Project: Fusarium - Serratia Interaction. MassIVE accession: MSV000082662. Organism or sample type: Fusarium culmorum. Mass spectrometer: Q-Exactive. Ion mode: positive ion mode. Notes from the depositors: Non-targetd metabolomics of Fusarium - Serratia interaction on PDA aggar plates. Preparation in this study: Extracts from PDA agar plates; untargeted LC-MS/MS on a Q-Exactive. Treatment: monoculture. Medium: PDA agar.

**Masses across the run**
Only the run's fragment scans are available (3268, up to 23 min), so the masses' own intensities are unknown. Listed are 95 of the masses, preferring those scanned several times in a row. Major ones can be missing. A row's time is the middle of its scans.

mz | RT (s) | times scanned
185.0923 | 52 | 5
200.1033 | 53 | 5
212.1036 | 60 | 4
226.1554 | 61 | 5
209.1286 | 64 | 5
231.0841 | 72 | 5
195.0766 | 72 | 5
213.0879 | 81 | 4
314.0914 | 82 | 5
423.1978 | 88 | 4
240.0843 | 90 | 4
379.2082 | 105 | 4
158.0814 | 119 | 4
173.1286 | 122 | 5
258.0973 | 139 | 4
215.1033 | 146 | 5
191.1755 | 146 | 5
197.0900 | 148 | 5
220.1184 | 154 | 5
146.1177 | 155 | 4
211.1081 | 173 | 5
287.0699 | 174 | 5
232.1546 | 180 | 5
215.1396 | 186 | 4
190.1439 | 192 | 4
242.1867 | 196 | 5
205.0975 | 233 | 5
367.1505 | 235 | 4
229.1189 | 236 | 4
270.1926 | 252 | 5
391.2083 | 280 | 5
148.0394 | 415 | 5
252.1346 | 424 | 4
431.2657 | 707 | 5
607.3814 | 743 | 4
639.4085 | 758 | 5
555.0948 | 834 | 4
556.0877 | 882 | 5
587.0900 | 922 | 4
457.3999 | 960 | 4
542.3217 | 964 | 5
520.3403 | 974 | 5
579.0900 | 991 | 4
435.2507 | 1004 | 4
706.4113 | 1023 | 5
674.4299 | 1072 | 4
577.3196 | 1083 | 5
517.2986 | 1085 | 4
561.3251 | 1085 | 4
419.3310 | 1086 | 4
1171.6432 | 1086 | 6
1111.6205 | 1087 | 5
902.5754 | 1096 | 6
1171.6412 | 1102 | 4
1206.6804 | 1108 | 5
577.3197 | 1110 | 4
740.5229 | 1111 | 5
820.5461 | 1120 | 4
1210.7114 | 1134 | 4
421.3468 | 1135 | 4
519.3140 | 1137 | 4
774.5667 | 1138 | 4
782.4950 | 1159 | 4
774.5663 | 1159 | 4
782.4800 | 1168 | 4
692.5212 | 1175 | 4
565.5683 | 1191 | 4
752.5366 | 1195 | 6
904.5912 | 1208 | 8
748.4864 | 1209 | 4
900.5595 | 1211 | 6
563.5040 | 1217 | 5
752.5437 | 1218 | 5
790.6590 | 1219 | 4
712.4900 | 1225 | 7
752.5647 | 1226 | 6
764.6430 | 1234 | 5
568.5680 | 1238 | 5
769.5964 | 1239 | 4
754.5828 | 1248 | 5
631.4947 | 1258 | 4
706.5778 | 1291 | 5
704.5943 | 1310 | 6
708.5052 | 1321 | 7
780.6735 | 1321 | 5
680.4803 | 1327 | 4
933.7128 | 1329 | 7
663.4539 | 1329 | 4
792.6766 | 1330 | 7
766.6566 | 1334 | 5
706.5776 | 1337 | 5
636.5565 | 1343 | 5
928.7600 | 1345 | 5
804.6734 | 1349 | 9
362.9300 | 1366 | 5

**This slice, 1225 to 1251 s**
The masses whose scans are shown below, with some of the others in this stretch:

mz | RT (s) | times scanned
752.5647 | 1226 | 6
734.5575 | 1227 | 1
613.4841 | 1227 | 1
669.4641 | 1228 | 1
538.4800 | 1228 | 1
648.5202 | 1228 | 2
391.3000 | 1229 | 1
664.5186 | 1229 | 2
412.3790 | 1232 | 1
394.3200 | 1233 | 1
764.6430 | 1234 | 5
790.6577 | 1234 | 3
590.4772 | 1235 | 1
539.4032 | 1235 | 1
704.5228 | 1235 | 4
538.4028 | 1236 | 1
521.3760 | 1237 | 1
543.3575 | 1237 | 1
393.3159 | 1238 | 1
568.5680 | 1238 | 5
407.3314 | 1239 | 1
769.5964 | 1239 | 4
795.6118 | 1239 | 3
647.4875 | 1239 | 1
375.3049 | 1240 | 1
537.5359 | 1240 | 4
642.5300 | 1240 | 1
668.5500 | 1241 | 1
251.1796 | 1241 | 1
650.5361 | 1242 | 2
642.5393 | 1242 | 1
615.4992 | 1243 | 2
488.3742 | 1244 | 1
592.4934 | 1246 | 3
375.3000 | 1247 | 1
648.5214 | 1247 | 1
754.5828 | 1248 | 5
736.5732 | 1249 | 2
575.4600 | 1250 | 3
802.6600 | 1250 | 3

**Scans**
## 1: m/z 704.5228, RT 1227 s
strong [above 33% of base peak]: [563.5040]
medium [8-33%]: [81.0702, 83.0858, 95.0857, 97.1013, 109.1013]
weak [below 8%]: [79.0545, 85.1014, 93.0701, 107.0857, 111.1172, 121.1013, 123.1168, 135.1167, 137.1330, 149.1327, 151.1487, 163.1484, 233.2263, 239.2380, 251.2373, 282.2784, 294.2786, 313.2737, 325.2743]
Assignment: Assigned product ions: 563.5040 C36H67O4+, 95.0857 C7H11+. Level 3: PE 33:1 | C38H74NO8P | [M+H]+.

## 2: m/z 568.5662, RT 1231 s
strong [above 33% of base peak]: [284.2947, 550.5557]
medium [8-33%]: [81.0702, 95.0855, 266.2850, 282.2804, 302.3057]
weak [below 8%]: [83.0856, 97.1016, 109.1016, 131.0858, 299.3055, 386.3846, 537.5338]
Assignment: [M+H]+ of Cer 36:0;O2, C36H73NO3; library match, given at the level the spectrum supports.

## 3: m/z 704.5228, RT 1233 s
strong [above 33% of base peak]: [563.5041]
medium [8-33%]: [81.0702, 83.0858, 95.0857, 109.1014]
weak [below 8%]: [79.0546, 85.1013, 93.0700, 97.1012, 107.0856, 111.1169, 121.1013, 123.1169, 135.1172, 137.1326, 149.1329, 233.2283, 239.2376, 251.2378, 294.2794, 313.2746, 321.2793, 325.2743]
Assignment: Lipid: PE 33:1 (C38H74NO8P, [M+H]+). Only the total of carbons and double bonds is known.

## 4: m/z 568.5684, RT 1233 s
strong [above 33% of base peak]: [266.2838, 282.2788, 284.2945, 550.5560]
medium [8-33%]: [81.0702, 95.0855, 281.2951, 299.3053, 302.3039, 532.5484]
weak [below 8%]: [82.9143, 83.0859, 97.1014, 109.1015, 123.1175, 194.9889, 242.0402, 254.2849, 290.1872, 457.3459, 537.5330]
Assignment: Fragment formulas: 550.5560 C36H72NO2+, 284.2945 C18H38NO+, 266.2838 C18H36N+, 95.0855 C7H11+. Lipid Cer 36:0;O2 (C36H73NO3, [M+H]+), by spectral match. Belongs to ceramide.

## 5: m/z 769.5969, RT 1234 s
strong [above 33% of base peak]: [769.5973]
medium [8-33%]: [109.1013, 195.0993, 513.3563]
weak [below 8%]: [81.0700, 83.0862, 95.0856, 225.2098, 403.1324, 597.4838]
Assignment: Assigned ions: 513.3563 C30H50NaO5+, 195.0993 C9H16NaO3+, 109.1013 C8H13+. Likely formula C46H82O7 ([M+Na]+, ion C46H82NaO7+).

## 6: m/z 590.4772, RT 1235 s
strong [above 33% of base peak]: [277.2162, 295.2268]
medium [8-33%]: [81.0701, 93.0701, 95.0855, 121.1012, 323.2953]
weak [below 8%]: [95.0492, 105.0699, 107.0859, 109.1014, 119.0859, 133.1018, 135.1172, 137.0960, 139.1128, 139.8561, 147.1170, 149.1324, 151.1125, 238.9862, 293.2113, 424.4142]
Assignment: Ranked ion formulas (unconfirmed): C36H64NO5+ 0.81. The first would be C36H60O5 as [M+NH4]+. Small ions: 121.1012 C9H13+, 107.0859 C8H11+, 95.0855 C7H11+, 93.0701 C7H9+, 81.0701 C6H9+.

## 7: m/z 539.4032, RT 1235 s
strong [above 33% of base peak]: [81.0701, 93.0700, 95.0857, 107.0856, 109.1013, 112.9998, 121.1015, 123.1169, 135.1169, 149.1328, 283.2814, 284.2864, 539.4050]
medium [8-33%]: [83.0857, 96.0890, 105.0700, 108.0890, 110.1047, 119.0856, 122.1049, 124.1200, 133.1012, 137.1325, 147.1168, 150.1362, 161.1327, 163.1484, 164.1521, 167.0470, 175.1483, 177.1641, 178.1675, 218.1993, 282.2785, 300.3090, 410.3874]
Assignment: Small ions: 121.1015 C9H13+, 109.1013 C8H13+, 107.0856 C8H11+, 95.0857 C7H11+, 81.0701 C6H9+.

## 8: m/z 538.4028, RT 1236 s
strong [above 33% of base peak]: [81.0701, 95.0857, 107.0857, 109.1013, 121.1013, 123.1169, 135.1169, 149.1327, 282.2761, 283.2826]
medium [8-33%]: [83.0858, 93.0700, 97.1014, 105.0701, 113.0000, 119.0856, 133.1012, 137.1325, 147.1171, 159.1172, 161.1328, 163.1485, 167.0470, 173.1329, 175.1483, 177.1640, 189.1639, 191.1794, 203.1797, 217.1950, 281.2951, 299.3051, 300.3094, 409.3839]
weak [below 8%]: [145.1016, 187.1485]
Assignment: Small ions: 149.1327 C11H17+, 109.1013 C8H13+, 107.0857 C8H11+, 95.0857 C7H11+, 81.0701 C6H9+.

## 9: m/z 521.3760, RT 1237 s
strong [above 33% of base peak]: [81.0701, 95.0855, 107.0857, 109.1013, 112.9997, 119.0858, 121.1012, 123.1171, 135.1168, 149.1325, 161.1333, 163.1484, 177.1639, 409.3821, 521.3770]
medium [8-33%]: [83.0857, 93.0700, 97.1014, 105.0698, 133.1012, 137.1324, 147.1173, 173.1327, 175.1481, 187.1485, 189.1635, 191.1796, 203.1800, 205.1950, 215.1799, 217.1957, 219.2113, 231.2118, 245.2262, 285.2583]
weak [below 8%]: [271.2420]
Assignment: Ranked ion formulas (unconfirmed): C31H54O4P+ 0.28. Small ions: 135.1168 C10H15+, 121.1012 C9H13+, 109.1013 C8H13+, 95.0855 C7H11+, 81.0701 C6H9+.

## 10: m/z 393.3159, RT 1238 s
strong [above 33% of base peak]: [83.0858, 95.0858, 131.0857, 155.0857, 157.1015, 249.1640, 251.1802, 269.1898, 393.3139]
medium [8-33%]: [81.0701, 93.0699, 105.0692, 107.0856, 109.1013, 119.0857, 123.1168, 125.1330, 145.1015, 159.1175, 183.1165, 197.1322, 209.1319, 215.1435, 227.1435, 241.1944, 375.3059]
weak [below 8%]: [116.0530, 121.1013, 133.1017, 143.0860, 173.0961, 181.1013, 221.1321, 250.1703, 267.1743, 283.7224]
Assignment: Ion formula C28H41O+; adduct and structure open. Likely class: Steroids and steroid derivatives.

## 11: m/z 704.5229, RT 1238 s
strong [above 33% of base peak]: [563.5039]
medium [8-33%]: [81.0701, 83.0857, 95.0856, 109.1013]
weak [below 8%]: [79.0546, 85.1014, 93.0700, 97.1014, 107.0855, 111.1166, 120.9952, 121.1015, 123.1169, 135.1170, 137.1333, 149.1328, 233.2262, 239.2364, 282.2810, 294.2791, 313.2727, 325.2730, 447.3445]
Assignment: Assigned product ions: 563.5039 C36H67O4+, 95.0856 C7H11+. Fragments are those of a phosphatidylethanolamine. Mass fits PE 33:1, C38H74NO8P, as [M+H]+.

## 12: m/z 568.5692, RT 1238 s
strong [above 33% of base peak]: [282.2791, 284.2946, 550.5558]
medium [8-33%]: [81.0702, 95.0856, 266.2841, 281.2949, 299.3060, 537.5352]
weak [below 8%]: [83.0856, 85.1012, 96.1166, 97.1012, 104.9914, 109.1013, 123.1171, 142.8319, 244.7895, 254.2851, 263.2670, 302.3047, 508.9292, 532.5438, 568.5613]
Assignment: Level 3: C36H73NO3 | [M+H]+ | Cer 36:0;O2 or isomer. (ceramide)

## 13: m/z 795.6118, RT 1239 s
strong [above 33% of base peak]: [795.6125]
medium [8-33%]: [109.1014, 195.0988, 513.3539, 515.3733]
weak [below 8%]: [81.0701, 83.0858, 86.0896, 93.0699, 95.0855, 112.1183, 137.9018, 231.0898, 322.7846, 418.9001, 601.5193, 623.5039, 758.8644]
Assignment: Ion formula probably C48H84NaO7+.

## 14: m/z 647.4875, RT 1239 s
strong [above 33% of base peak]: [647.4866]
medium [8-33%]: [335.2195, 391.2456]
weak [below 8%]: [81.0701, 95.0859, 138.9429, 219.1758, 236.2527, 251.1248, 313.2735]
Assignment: Assigned ions: 391.2456 C21H36NaO5+, 335.2195 C18H32NaO4+, 313.2735 C19H37O3+. Likely formula C37H68O7 ([M+Na]+, ion C37H68NaO7+). Likely class: Glycerolipids.

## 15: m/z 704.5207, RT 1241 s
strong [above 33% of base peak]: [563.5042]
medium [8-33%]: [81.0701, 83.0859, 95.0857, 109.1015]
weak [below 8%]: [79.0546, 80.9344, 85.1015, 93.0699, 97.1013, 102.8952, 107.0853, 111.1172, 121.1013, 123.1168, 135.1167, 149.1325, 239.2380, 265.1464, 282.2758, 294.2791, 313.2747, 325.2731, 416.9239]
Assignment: Level 3: PE 33:1 | C38H74NO8P | [M+H]+. Sum composition; the individual chains are not resolved.

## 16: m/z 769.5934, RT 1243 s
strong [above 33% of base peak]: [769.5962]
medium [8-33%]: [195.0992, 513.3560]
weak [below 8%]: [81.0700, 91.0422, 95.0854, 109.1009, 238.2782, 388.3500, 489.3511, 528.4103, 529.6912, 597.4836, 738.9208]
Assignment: Likely formula C46H82O7 ([M+Na]+, ion C46H82NaO7+).

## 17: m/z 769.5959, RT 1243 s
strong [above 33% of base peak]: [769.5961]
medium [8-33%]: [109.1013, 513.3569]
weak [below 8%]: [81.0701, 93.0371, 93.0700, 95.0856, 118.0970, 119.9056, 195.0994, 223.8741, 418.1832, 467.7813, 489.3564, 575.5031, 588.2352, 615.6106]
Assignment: Likely formula C46H82O7 ([M+Na]+, ion C46H82NaO7+). A better scan would help confirm this.

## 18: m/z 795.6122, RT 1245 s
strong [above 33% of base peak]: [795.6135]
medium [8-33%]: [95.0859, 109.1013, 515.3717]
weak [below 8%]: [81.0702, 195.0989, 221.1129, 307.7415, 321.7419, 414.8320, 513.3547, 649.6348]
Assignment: Ion formula probably C48H84NaO7+.

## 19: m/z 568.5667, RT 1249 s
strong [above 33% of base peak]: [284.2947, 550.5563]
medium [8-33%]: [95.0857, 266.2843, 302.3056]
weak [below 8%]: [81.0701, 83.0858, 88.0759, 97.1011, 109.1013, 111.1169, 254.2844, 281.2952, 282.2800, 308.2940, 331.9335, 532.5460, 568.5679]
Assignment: The precursor loses H2O (water) to 550.5563. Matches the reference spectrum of Cer 36:0;O2: C36H73NO3, ion [M+H]+. Compound class: ceramide.

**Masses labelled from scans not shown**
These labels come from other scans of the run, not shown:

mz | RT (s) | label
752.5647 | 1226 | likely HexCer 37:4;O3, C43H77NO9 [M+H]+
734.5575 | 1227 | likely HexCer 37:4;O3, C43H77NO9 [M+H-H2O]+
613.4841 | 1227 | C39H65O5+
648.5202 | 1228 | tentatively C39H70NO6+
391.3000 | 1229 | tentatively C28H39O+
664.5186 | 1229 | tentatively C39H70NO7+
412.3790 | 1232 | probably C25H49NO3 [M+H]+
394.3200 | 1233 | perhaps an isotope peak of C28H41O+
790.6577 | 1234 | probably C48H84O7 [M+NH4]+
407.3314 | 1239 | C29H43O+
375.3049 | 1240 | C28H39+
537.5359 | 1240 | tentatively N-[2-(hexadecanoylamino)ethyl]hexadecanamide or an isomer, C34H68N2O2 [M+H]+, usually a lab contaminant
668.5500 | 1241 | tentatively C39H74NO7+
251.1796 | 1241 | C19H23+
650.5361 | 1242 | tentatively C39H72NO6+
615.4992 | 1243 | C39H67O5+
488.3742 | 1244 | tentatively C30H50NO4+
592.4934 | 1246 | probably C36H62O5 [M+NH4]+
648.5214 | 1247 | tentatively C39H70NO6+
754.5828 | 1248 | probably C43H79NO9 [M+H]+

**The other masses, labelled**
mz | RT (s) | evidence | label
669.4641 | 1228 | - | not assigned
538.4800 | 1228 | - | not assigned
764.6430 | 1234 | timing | probably [M+NH4]+ of the molecule that gives 769.5964 (C46H82O7)
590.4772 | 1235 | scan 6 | not assigned
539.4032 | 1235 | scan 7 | not assigned
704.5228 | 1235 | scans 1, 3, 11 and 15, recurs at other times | PE 33:1, C38H74NO8P [M+H]+ (perhaps background, or a peak's tail)
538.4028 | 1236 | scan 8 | not assigned
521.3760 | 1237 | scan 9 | not assigned
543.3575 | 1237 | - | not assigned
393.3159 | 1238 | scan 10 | C28H41O+
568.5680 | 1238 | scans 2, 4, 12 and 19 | putatively Cer 36:0;O2, C36H73NO3 [M+H]+
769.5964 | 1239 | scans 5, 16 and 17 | probably C46H82O7 [M+Na]+
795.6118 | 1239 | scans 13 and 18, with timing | probably [M+Na]+ of the molecule that gives 790.6577 (C48H84O7)
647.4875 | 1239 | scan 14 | probably C37H68O7 [M+Na]+
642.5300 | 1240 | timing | probably [M+NH4]+ of the molecule that gives 647.4875 (C37H68O7)
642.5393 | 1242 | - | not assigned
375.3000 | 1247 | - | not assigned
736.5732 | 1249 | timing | probably [M+H-H2O]+ of the molecule that gives 754.5828 (C43H79NO9)
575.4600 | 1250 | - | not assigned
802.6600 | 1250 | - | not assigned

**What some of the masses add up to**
- At 1234 s, 2 masses probably come from one molecule, C48H84O7: 790.6577 [M+NH4]+ and 795.6118 [M+Na]+.
- At 1239 s, 2 masses probably come from one molecule, C46H82O7: 769.5964 [M+Na]+ and 764.6430 [M+NH4]+.
- At 1239 s, 2 masses probably come from one molecule, C37H68O7: 647.4875 [M+Na]+ and 642.5300 [M+NH4]+.
- At 1248 s, 2 masses probably come from one molecule, C43H79NO9: 754.5828 [M+H]+ and 736.5732 [M+H-H2O]+.